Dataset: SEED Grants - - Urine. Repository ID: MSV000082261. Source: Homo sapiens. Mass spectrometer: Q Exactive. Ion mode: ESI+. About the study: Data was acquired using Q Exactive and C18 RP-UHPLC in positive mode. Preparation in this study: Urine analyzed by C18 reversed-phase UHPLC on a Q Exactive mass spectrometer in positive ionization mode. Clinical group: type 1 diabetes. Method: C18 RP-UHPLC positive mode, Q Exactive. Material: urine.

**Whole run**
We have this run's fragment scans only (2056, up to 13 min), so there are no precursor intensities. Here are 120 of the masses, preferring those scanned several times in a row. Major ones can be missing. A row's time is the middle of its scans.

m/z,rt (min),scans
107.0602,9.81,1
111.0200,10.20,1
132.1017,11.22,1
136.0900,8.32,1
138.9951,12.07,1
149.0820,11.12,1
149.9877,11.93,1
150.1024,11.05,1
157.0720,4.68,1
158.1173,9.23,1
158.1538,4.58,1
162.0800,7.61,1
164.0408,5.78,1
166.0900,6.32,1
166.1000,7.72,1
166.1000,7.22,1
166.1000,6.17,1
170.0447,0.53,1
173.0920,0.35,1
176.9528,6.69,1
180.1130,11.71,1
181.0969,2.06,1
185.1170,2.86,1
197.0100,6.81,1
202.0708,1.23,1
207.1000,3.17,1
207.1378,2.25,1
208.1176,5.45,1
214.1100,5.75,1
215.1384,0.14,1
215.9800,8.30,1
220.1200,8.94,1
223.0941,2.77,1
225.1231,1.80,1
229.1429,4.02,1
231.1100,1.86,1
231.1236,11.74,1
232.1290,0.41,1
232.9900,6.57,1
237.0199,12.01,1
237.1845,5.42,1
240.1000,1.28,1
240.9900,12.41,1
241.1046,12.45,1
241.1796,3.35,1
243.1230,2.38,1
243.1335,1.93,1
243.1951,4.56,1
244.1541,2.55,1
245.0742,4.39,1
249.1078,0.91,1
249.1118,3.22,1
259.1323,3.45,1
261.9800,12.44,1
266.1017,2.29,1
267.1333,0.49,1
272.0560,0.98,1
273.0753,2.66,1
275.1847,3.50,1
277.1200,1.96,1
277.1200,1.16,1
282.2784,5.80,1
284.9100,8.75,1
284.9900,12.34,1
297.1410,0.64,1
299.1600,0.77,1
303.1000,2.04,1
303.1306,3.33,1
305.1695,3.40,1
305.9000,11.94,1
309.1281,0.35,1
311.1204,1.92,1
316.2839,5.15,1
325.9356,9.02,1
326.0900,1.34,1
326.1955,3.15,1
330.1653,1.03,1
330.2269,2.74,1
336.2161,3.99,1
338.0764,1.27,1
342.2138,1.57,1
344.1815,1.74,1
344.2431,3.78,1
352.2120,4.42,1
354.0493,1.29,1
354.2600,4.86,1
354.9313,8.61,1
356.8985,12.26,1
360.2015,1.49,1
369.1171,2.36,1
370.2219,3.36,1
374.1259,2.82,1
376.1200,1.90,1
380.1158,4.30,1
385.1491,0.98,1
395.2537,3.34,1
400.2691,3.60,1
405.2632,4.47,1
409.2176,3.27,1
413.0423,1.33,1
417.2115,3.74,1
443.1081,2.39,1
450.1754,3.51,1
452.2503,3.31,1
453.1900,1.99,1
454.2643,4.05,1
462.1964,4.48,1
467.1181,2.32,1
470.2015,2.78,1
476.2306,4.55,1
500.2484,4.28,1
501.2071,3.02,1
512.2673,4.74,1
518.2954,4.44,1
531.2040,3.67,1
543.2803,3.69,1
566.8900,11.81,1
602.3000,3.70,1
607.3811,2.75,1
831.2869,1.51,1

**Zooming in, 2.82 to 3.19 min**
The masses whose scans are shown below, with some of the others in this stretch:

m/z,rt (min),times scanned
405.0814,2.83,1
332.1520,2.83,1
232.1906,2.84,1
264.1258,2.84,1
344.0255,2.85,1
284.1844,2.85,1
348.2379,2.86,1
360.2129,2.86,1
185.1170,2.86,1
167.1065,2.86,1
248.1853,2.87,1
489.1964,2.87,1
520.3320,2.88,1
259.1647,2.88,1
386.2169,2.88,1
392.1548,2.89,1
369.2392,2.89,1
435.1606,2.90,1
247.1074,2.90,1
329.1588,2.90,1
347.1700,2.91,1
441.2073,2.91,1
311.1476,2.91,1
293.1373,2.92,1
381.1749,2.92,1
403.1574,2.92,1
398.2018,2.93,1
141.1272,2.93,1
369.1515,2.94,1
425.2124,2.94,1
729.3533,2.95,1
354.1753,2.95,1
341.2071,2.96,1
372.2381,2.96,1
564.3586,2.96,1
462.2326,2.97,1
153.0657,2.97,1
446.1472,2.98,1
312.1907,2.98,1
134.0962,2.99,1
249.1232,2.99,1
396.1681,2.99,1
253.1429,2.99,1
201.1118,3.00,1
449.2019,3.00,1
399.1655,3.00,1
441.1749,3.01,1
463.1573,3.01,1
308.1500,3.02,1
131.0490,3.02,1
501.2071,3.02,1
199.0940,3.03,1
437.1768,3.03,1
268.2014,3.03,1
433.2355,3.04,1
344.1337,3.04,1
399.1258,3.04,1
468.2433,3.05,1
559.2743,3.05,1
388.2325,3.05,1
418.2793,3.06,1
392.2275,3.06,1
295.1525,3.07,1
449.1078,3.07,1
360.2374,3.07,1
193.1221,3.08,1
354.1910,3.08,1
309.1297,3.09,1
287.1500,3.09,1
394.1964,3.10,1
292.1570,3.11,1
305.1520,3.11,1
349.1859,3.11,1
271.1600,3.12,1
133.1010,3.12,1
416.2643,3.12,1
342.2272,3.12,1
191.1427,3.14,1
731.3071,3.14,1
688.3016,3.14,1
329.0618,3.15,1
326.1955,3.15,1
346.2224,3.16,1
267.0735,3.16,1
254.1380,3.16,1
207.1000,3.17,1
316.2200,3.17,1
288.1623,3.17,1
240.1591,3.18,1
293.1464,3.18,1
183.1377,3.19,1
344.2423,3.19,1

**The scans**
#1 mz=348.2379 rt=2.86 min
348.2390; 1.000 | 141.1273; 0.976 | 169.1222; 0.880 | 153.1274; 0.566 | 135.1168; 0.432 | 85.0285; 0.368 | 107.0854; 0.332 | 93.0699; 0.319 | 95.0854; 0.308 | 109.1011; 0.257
Best ion formula, uncertain: C17H34NO6+. This ion alone may not settle the call. Confidence 0.84.
Peaks:
- 85.0285 = C4H5O2+
- 93.0699 = C7H9+
- 95.0854 = C7H11+
- 107.0854 = C8H11+
- 109.1011 = C8H13+
- 135.1168 = C10H15+
- 141.1273 = C9H17O+
- 153.1274 = C10H17O+
- 169.1222 = C10H17O2+
- 348.2390 = C17H34NO6+ precursor

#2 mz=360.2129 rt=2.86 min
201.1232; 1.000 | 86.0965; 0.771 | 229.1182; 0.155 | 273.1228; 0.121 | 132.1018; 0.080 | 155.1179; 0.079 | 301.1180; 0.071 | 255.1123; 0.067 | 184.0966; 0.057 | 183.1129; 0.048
[M+H]+ of C16H29N3O6; a weak lead is Asp-Ile-Ile, CCC(C)C(NC(=O)C(NC(=O)C(N)CC(=O)O)C(C)CC)C(=O)O or something close to it. Confidence 0.51.
Peaks:
- 86.0965 = C5H12N+
- 132.1018 = C6H14NO2+
- 155.1179 = C8H15N2O+
- 183.1129 = C9H15N2O2+
- 184.0966 = C9H14NO3+
- 201.1232 = C9H17N2O3+
- 229.1182 = C10H17N2O4+

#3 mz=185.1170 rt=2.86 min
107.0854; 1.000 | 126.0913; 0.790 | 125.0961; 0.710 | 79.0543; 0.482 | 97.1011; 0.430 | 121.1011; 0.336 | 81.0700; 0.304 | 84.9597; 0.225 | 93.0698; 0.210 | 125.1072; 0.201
The ion is C10H17O3+. Confidence 1.00.
Peaks:
- 79.0543 = C6H7+
- 81.0700 = C6H9+
- 93.0698 = C7H9+
- 97.1011 = C7H13+
- 107.0854 = C8H11+
- 121.1011 = C9H13+
- 125.0961 = C8H13O+

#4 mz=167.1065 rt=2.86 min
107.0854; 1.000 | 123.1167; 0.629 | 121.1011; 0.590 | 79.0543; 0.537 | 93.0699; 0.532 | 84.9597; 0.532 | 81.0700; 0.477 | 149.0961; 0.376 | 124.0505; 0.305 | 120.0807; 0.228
Neutral losses: H2O to 149.0961, CO2 to 123.1167, CH2O2 to 121.1011, C2H4O2 to 107.0854. Tentative formulas, best first: C10H15O2+ 0.92. If C10H15O2+: peaks explained: 149.0961 C10H13O+, 123.1167 C9H15+, 121.1011 C9H13+, 107.0854 C8H11+, 93.0699 C7H9+, 81.0700 C6H9+, 79.0543 C6H7+.

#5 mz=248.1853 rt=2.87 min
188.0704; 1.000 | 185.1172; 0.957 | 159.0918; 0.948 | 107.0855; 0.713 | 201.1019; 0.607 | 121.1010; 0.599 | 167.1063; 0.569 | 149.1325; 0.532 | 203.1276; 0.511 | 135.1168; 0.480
Likely formula C12H22O4 ([M+NH4]+, ion C12H26NO4+). Confidence 0.77.
Peaks:
- 107.0855 = C8H11+
- 121.1010 = C9H13+
- 135.1168 = C10H15+
- 149.1325 = C11H17+
- 167.1063 = C10H15O2+
- 185.1172 = C10H17O3+
- 203.1276 = C10H19O4+

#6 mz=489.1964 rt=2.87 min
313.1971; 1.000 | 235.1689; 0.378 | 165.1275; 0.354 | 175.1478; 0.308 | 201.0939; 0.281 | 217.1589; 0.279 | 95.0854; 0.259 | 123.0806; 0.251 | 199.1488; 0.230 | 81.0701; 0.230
Fragments with one fitting formula: 165.1275 C11H17O+, 123.0806 C8H11O+, 95.0854 C7H11+, 81.0701 C6H9+.

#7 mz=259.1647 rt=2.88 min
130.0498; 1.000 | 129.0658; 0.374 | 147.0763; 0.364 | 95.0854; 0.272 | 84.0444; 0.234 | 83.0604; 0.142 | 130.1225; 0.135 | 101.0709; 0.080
[M+H]+ of C12H22N2O4; a weak lead is 4-methylhexanoylglutamine, CCC(C)CCC(=O)NC(CCC(N)=O)C(=O)O or something close to it. Confidence 0.53. Likely class: Carboxylic acids and derivatives.
Peaks:
- 83.0604 = C4H7N2+
- 84.0444 = C4H6NO+
- 95.0854 = C7H11+
- 101.0709 = C4H9N2O+
- 129.0658 = C5H9N2O2+
- 130.0498 = C5H8NO3+
- 130.1225 = C7H16NO+
- 147.0763 = C5H11N2O3+

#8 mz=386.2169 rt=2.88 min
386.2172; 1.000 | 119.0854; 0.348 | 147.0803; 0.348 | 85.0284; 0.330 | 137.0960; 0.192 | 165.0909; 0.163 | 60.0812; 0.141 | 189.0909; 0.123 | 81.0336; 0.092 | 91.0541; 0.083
Likely formula C19H31NO7 ([M+H]+, ion C19H32NO7+). Confidence 0.91. Likely class: Fatty Acyls.
Peaks:
- 60.0812 = C3H10N+
- 81.0336 = C5H5O+
- 85.0284 = C4H5O2+
- 91.0541 = C7H7+
- 119.0854 = C9H11+
- 137.0960 = C9H13O+
- 147.0803 = C10H11O+
- 165.0909 = C10H13O2+
- 189.0909 = C12H13O2+
- 386.2172 = C19H32NO7+ precursor

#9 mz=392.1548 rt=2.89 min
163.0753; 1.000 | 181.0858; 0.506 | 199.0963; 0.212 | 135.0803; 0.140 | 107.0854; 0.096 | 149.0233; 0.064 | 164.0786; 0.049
Likely formula C16H22O10 ([M+NH4]+, ion C16H26NO10+). Confidence 0.99.
Structure candidates for C16H22O10 [M+NH4]+, most likely first:
- 13% CC(=CC1C(C(=O)OC2OC(C(=O)O)C(O)C(O)C2O)C1(C)C)C(=O)O
- 87% other
Peaks:
- 107.0854 = C8H11+
- 135.0803 = C9H11O+
- 149.0233 = C8H5O3+
- 163.0753 = C10H11O2+
- 181.0858 = C10H13O3+
- 199.0963 = C10H15O4+

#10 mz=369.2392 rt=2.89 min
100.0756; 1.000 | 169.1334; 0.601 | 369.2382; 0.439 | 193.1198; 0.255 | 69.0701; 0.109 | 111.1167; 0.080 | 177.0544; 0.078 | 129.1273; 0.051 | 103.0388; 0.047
Best ion formula, uncertain: C19H33N2O5+. Confidence 0.90.
Peaks:
- 69.0701 = C5H9+
- 100.0756 = C5H10NO+
- 103.0388 = C4H7O3+
- 111.1167 = C8H15+
- 129.1273 = C8H17O+
- 169.1334 = C9H17N2O+
- 177.0544 = C10H9O3+
- 369.2382 = C19H33N2O5+ precursor

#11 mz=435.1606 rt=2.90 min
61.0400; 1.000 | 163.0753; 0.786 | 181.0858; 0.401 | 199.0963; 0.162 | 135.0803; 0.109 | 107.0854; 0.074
Tentative formulas, best first: C17H27N2O11+ 0.77. Top candidate: [M+H]+ of C17H26N2O11. If C17H27N2O11+: fragments: 199.0963 C10H15O4+, 181.0858 C10H13O3+, 163.0753 C10H11O2+, 135.0803 C9H11O+, 107.0854 C8H11+.

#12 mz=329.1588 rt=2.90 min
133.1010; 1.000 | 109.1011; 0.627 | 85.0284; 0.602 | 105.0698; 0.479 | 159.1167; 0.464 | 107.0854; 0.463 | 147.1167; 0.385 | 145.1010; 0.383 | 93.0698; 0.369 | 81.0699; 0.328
The ion is C16H25O7+. Confidence 0.98.
Peaks:
- 81.0699 = C6H9+
- 85.0284 = C4H5O2+
- 93.0698 = C7H9+
- 105.0698 = C8H9+
- 107.0854 = C8H11+
- 109.1011 = C8H13+
- 133.1010 = C10H13+
- 145.1010 = C11H13+
- 147.1167 = C11H15+
- 159.1167 = C12H15+

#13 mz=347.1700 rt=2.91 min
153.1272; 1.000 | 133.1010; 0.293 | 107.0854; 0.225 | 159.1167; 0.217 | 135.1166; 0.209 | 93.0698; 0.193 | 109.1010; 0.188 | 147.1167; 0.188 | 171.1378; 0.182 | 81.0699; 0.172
Likely formula C16H26O8 ([M+H]+, ion C16H27O8+). Confidence 0.70.
Peaks:
- 81.0699 = C6H9+
- 93.0698 = C7H9+
- 107.0854 = C8H11+
- 109.1010 = C8H13+
- 133.1010 = C10H13+
- 135.1166 = C10H15+
- 147.1167 = C11H15+
- 153.1272 = C10H17O+
- 159.1167 = C12H15+
- 171.1378 = C10H19O2+

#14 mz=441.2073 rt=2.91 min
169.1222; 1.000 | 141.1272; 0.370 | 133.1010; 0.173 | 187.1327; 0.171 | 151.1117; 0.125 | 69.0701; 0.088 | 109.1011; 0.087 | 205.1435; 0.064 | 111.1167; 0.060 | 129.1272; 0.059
Fragments with one fitting formula: 169.1222 C10H17O2+, 151.1117 C10H15O+, 141.1272 C9H17O+, 133.1010 C10H13+, 129.1272 C8H17O+, 111.1167 C8H15+, 109.1011 C8H13+, 69.0701 C5H9+.

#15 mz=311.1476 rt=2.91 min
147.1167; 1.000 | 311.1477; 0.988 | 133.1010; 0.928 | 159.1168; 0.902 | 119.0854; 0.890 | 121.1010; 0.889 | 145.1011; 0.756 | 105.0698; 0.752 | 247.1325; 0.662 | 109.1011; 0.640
Appears at about the same time as scan 13, and together they fit one molecule, C16H26O8, as [M+H]+ there and [M+H-2H2O]+ here. That would make the ion C16H23O6+.
Peaks:
- 105.0698 = C8H9+
- 109.1011 = C8H13+
- 119.0854 = C9H11+
- 121.1010 = C9H13+
- 133.1010 = C10H13+
- 145.1011 = C11H13+
- 147.1167 = C11H15+
- 159.1168 = C12H15+
- 247.1325 = C15H19O3+
- 311.1477 = C16H23O6+ precursor

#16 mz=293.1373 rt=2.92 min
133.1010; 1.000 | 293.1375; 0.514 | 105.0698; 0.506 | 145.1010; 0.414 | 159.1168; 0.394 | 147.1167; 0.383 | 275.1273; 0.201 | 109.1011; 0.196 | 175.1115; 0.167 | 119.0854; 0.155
Best ion formula, uncertain: C16H21O5+. Confidence 0.88.
Peaks:
- 105.0698 = C8H9+
- 109.1011 = C8H13+
- 119.0854 = C9H11+
- 133.1010 = C10H13+
- 145.1010 = C11H13+
- 147.1167 = C11H15+
- 159.1168 = C12H15+
- 175.1115 = C12H15O+
- 275.1273 = C16H19O4+
- 293.1375 = C16H21O5+ precursor

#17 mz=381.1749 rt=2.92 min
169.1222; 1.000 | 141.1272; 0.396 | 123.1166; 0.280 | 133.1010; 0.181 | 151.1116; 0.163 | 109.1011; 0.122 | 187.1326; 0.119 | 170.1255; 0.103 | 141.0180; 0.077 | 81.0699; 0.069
Likely formula C16H28O10 ([M+H]+, ion C16H29O10+). Confidence 0.97.
Peaks:
- 81.0699 = C6H9+
- 109.1011 = C8H13+
- 123.1166 = C9H15+
- 133.1010 = C10H13+
- 141.0180 = C6H5O4+
- 141.1272 = C9H17O+
- 151.1116 = C10H15O+
- 169.1222 = C10H17O2+
- 187.1326 = C10H19O3+

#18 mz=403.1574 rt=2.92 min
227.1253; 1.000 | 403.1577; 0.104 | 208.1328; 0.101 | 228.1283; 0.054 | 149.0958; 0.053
Comes out with scan 17, and together they fit one molecule, C16H28O10, as [M+H]+ there and [M+Na]+ here. So this ion is probably C16H28NaO10+.
Peaks:
- 149.0958 = C10H13O+
- 227.1253 = C10H20NaO4+
- 403.1577 = C16H28NaO10+ precursor

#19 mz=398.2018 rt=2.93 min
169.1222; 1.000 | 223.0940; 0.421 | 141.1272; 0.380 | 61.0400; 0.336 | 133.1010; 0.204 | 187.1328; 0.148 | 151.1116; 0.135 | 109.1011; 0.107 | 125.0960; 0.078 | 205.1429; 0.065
Comes out with scan 17, and the two masses fit one molecule, C16H28O10, as [M+H]+ there and [M+NH4]+ here. That would make the ion C16H32NO10+.
Peaks:
- 109.1011 = C8H13+
- 125.0960 = C8H13O+
- 133.1010 = C10H13+
- 141.1272 = C9H17O+
- 151.1116 = C10H15O+
- 169.1222 = C10H17O2+
- 187.1328 = C10H19O3+
- 205.1429 = C10H21O4+

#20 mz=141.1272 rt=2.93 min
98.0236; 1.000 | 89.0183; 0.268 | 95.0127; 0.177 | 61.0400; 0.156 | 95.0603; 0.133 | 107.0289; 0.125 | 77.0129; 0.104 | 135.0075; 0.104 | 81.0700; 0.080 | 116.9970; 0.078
Likely formula C9H16O ([M+H]+, ion C9H17O+). Much of the strong signal is not assigned to this ion.

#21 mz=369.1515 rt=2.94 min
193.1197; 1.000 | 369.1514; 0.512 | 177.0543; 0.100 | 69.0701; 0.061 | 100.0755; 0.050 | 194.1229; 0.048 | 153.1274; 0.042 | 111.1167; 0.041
Comes out with scan 13, and together they fit one molecule, C16H26O8, as [M+H]+ there and [M+Na]+ here. That would make the ion C16H26NaO8+.
Peaks:
- 69.0701 = C5H9+
- 111.1167 = C8H15+
- 153.1274 = C10H17O+
- 177.0543 = C10H9O3+
- 193.1197 = C10H18NaO2+
- 369.1514 = C16H26NaO8+ precursor

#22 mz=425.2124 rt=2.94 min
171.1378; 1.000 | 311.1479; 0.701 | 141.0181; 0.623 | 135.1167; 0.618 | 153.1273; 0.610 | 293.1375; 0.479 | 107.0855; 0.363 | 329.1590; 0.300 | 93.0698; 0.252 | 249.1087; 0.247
Fragments with one fitting formula: 171.1378 C10H19O2+, 153.1273 C10H17O+, 135.1167 C10H15+, 107.0855 C8H11+, 93.0698 C7H9+.

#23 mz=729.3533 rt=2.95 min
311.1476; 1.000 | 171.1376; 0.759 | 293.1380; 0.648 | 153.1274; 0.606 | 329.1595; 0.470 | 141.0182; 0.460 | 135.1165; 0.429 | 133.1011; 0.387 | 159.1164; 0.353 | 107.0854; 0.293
Ion C32H57O18+; neutral C32H56O18, RDBE 5; structure open.
Peaks:
- 107.0854 = C8H11+
- 133.1011 = C10H13+
- 135.1165 = C10H15+
- 141.0182 = C6H5O4+
- 153.1274 = C10H17O+
- 159.1164 = C12H15+
- 171.1376 = C10H19O2+
- 293.1380 = C16H21O5+
- 311.1476 = C16H23O6+
- 329.1595 = C16H25O7+

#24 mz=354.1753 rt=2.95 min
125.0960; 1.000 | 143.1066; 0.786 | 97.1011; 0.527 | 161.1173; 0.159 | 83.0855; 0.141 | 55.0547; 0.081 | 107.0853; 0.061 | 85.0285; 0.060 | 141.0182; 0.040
Likely formula C14H24O9 ([M+NH4]+, ion C14H28NO9+). Confidence 0.99.
Peaks:
- 55.0547 = C4H7+
- 83.0855 = C6H11+
- 85.0285 = C4H5O2+
- 97.1011 = C7H13+
- 107.0853 = C8H11+
- 125.0960 = C8H13O+
- 141.0182 = C6H5O4+
- 143.1066 = C8H15O2+
- 161.1173 = C8H17O3+

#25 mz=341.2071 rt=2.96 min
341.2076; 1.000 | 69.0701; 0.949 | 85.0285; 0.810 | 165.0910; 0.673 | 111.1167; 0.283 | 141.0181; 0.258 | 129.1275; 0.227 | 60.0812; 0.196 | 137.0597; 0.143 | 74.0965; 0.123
Best ion formula, uncertain: C17H29N2O5+. A better scan would help confirm this. Confidence 0.72.
Peaks:
- 60.0812 = C3H10N+
- 69.0701 = C5H9+
- 74.0965 = C4H12N+
- 85.0285 = C4H5O2+
- 111.1167 = C8H15+
- 129.1275 = C8H17O+
- 137.0597 = C8H9O2+
- 141.0181 = C6H5O4+
- 165.0910 = C10H13O2+
- 341.2076 = C17H29N2O5+ precursor

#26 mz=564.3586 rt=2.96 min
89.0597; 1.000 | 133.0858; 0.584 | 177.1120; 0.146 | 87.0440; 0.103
Putatively dodecaethylene glycol (C24H50O13, [M+NH4]+): C(COCCOCCOCCOCCOCCOCCOCCOCCOCCOCCO)OCCO A positional isomer or stereoisomer could give the same spectrum. Class: Organooxygen compounds.
Peaks:
- 87.0440 = C4H7O2+
- 89.0597 = C4H9O2+ from *CCOCCO
- 133.0858 = C6H13O3+ from *CCOCCOCCO
- 177.1120 = C8H17O4+ from *CCOCCOCCOCCO

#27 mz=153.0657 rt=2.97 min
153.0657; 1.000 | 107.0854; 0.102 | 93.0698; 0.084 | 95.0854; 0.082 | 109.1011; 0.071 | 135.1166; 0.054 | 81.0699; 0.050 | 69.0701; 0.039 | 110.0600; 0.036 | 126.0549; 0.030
The ion is C7H9N2O2+.

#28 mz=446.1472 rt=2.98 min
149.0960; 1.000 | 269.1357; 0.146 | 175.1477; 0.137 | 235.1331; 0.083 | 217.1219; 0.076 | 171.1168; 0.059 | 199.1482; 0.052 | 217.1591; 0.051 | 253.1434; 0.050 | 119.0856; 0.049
Fragments with one fitting formula: 171.1168 C13H15+, 149.0960 C10H13O+. Tentative formulas, best first: C19H28NO9S+ 0.47.

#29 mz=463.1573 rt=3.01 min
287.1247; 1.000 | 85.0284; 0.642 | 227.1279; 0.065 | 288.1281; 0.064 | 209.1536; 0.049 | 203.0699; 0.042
Likely formula C21H28O10 ([M+Na]+, ion C21H28NaO10+). Confidence 0.87.
Peaks:
- 85.0284 = C4H5O2+
- 203.0699 = C12H11O3+
- 209.1536 = C13H21O2+
- 227.1279 = C12H19O4+
- 287.1247 = C15H20NaO4+

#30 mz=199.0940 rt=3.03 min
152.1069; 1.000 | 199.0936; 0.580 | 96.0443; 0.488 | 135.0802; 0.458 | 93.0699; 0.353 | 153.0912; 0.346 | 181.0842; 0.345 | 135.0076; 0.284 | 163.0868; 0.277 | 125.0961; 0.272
The ion is C8H16NaO4+. This ion alone may not settle the call. Much of the strong signal is not assigned to this ion.

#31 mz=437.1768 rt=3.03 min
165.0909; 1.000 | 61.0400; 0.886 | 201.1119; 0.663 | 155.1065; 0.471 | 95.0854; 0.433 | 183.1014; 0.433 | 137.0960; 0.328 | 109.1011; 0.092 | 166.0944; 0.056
Fragments with one fitting formula: 155.1065 C9H15O2+, 137.0960 C9H13O+, 109.1011 C8H13+, 95.0854 C7H11+. Tentative formulas, best first: C17H29N2O11+ 0.43.

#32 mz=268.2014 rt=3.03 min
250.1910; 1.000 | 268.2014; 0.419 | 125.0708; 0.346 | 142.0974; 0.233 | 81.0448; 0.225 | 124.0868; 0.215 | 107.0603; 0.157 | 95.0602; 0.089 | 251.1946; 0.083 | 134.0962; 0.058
[M+H]+ of C14H25N3O2; best candidate, uncertain: CCCCCCCC(=O)NC(CO)Cc1cnc[nH]1. Confidence 0.63. Likely class: Fatty Acyls.
Structure candidates for C14H25N3O2 [M+H]+, most likely first:
- 63% CCCCCCCC(=O)NC(CO)Cc1cnc[nH]1
- 37% other
Peaks:
- 81.0448 = C4H5N2+
- 95.0602 = C5H7N2+
- 107.0603 = C6H7N2+
- 124.0868 = C6H10N3+
- 125.0708 = C6H9N2O+
- 134.0962 = C9H12N+
- 142.0974 = C6H12N3O+
- 250.1910 = C14H24N3O+
- 268.2014 = C14H26N3O2+ precursor

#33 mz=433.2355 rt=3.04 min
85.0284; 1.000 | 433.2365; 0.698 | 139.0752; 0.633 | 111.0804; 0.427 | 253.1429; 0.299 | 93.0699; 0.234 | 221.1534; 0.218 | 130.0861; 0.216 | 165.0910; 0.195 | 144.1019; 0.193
Likely formula C20H36N2O6S ([M+H]+, ion C20H37N2O6S+). A better scan would help confirm this. Confidence 0.87.
Structure candidates for C20H36N2O6S [M+H]+, most likely first:
- 12% CCCCCC=CC(CC(=O)OC(CC(=O)[O-])C[N+](C)(C)C)SCC(N)C(=O)O (in silico)
- 3% CCCCCC=CC(CC(=O)OC(CCC(=O)[O-])[N+](C)(C)C)SCC(N)C(=O)O (in silico)
- 85% other
Peaks:
- 85.0284 = C4H5O2+
- 93.0699 = C7H9+
- 111.0804 = C7H11O+
- 130.0861 = C6H12NO2+
- 139.0752 = C8H11O2+
- 144.1019 = C7H14NO2+
- 165.0910 = C10H13O2+
- 221.1534 = C14H21O2+
- 253.1429 = C14H21O4+
- 433.2365 = C20H37N2O6S+ precursor

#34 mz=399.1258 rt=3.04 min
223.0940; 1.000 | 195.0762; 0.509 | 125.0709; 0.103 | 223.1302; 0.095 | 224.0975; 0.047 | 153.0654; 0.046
Best ion formula, uncertain: C16H24NaO10+. Confidence 0.86.
Peaks:
- 223.0940 = C10H16NaO4+
- 223.1302 = C11H20NaO3+

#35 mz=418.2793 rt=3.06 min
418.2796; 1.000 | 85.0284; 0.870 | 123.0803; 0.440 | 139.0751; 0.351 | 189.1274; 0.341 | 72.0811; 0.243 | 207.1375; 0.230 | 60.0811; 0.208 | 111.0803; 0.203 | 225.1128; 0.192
A weak lead: CAR 14:1;O3, C21H39NO7, [M+H]+. Confidence 0.53.
Peaks:
- 60.0811 = C3H10N+
- 72.0811 = C4H10N+
- 85.0284 = C4H5O2+
- 111.0803 = C7H11O+
- 123.0803 = C8H11O+
- 139.0751 = C8H11O2+
- 189.1274 = C13H17O+
- 207.1375 = C13H19O2+
- 225.1128 = C12H17O4+
- 418.2796 = C21H40NO7+ precursor

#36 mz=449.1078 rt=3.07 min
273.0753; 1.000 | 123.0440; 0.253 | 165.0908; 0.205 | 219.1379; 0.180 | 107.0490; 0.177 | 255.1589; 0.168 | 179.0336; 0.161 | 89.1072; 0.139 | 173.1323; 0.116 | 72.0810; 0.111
Neutral losses: C6H8O6 to 273.0753. Fragments with one fitting formula: 173.1323 C13H17+, 123.0440 C7H7O2+, 107.0490 C7H7O+, 89.1072 C4H13N2+, 72.0810 C4H10N+.

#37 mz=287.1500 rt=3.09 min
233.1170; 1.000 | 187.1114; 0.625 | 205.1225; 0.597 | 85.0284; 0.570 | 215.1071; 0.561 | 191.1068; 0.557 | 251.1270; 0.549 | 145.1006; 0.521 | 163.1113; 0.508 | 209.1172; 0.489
Fragments with one fitting formula: 145.1006 C11H13+, 85.0284 C4H5O2+.

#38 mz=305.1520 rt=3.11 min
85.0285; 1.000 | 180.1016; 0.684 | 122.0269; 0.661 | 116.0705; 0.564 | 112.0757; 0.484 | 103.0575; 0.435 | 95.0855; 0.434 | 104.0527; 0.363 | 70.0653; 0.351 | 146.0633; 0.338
Fragments with one fitting formula: 116.0705 C5H10NO2+, 112.0757 C6H10NO+, 95.0855 C7H11+, 85.0285 C4H5O2+, 70.0653 C4H8N+. Tentative formulas, best first: C13H25N2O4S+ 0.31.

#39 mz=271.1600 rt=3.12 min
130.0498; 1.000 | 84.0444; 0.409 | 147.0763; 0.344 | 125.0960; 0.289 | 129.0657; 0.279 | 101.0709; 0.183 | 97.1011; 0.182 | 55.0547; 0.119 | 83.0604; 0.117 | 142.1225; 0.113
Fragments with one fitting formula: 142.1225 C8H16NO+, 101.0709 C4H9N2O+, 84.0444 C4H6NO+, 83.0604 C4H7N2+, 55.0547 C4H7+.

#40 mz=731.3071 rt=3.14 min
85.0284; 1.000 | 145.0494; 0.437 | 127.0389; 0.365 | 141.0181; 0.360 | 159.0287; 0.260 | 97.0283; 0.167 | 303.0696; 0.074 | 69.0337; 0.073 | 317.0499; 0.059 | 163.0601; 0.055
Fragments with one fitting formula: 163.0601 C6H11O5+, 127.0389 C6H7O3+, 97.0283 C5H5O2+, 85.0284 C4H5O2+, 69.0337 C4H5O+. Tentative formulas, best first: C41H47O12+ 0.20.

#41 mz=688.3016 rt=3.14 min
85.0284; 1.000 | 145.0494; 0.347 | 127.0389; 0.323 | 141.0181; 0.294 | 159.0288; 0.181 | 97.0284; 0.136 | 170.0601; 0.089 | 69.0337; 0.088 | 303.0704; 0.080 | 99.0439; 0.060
Likely formula C28H46O18 ([M+NH4]+, ion C28H50NO18+). Confidence 0.82.
Peaks:
- 69.0337 = C4H5O+
- 85.0284 = C4H5O2+
- 97.0284 = C5H5O2+
- 99.0439 = C5H7O2+
- 127.0389 = C6H7O3+
- 141.0181 = C6H5O4+
- 145.0494 = C6H9O4+
- 159.0288 = C6H7O5+
- 170.0601 = C11H8NO+
- 303.0704 = C12H15O9+

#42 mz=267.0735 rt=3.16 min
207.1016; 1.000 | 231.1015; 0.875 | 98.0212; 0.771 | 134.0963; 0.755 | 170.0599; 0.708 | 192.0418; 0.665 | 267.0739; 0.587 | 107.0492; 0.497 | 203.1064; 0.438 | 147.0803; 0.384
Likely formula C13H12N2O3 ([M+Na]+, ion C13H12N2NaO3+). Confidence 0.91.
Structure candidates for C13H12N2O3 [M+Na]+, most likely first:
- 18% Indolyl-3-acryloylglycine, O=C(O)CNC(=O)C=Cc1c[nH]c2ccccc12
- 18% 2-[3-(1H-indol-2-yl)prop-2-enoylamino]acetic acid, O=C(O)CNC(=O)C=Cc1cc2ccccc2[nH]1
- 64% other
Peaks:
- 98.0212 = C2H5NNaO2+
- 107.0492 = C7H7O+
- 147.0803 = C10H11O+
- 170.0599 = C11H8NO+
- 192.0418 = C11H7NNaO+
- 267.0739 = C13H12N2NaO3+ precursor

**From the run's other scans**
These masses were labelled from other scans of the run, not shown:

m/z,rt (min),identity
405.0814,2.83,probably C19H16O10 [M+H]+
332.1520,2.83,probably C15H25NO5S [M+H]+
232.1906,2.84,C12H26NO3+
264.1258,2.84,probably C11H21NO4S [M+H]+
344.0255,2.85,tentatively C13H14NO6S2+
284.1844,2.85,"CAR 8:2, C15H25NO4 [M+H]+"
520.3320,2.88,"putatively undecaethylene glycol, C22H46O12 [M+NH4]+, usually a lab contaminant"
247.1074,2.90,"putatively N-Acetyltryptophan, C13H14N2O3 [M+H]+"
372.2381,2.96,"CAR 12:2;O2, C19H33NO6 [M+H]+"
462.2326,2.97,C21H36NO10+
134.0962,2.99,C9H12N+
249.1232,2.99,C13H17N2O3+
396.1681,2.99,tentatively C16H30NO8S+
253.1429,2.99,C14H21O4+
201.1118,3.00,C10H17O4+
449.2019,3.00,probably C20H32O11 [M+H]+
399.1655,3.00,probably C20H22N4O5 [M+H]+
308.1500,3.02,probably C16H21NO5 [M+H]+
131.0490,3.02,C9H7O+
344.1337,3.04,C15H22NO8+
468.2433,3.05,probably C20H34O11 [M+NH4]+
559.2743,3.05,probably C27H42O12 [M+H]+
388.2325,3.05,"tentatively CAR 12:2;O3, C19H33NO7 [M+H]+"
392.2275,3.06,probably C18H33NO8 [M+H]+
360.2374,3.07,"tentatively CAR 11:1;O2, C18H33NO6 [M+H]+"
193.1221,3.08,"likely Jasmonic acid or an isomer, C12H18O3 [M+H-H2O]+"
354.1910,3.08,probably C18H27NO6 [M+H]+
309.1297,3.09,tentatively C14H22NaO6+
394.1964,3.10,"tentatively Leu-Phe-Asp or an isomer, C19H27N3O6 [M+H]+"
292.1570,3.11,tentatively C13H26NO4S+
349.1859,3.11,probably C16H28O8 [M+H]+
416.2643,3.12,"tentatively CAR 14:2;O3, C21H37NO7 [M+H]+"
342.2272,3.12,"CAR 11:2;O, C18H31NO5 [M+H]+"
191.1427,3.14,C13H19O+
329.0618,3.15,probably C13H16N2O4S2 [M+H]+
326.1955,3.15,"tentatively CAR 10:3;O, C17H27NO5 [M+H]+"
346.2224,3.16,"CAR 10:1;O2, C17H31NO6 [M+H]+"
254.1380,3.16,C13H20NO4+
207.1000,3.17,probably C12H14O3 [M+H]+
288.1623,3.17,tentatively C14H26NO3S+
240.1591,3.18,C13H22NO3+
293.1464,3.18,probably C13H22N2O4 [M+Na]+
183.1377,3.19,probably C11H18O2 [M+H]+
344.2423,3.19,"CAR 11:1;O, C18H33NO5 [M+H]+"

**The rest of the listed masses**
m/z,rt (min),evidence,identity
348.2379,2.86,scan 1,tentatively C17H34NO6+
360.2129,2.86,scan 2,"tentatively Asp-Ile-Ile or an isomer, C16H29N3O6 [M+H]+"
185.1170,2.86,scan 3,C10H17O3+
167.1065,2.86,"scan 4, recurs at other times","no label (perhaps background, or a peak's tail)"
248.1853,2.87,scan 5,probably C12H22O4 [M+NH4]+
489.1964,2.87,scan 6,no label
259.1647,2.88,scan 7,"tentatively 4-methylhexanoylglutamine or an isomer, C12H22N2O4 [M+H]+"
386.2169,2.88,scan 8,probably C19H31NO7 [M+H]+
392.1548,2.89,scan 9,probably C16H22O10 [M+NH4]+
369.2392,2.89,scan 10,tentatively C19H33N2O5+
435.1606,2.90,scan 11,no label
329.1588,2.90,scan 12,C16H25O7+
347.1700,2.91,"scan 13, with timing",probably [M+H]+ of the molecule that gives 369.1515 (C16H26O8)
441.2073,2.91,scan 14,no label
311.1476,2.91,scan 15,C16H23O6+
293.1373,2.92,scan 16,tentatively C16H21O5+
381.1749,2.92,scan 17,probably C16H28O10 [M+H]+
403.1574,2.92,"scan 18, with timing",probably [M+Na]+ of the molecule that gives 381.1749 (C16H28O10)
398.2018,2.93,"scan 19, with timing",probably [M+NH4]+ of the molecule that gives 381.1749 (C16H28O10)
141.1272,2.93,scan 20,probably C9H16O [M+H]+ (the spectrum may be mixed)
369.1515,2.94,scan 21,probably C16H26O8 [M+Na]+
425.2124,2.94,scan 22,no label
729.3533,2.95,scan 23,C32H57O18+
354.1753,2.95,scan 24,probably C14H24O9 [M+NH4]+
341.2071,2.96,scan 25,tentatively C17H29N2O5+
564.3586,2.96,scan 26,"putatively dodecaethylene glycol, C24H50O13 [M+NH4]+, usually a lab contaminant"
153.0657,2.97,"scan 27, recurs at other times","probably C7H9N2O2+ (perhaps background, or a peak's tail)"
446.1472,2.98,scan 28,no label
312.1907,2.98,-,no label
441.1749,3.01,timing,probably [M+H]+ of the molecule that gives 463.1573 (C21H28O10)
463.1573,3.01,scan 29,probably C21H28O10 [M+Na]+
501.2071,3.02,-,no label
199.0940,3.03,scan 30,probably C8H16NaO4+ (the spectrum may be mixed)
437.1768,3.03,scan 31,no label
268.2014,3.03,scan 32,"tentatively CCCCCCCC(=O)NC(CO)Cc1cnc[nH]1, C14H25N3O2 [M+H]+"
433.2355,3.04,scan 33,probably C20H36N2O6S [M+H]+
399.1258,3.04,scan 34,tentatively C16H24NaO10+
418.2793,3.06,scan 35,"tentatively CAR 14:1;O3, C21H39NO7 [M+H]+"
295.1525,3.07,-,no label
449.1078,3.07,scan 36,no label
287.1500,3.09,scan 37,no label
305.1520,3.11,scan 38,no label
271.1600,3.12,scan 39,no label
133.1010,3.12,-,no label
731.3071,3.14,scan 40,no label
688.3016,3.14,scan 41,probably C28H46O18 [M+NH4]+
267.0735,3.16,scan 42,probably C13H12N2O3 [M+Na]+
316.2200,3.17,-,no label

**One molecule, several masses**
- At 2.92 min, 3 masses probably come from one molecule, C16H28O10: 381.1749 [M+H]+, 403.1574 [M+Na]+ and 398.2018 [M+NH4]+.
- At 2.94 min, 2 masses probably come from one molecule, C16H26O8: 369.1515 [M+Na]+ and 347.1700 [M+H]+.
- At 3.01 min, 2 masses probably come from one molecule, C21H28O10: 463.1573 [M+Na]+ and 441.1749 [M+H]+.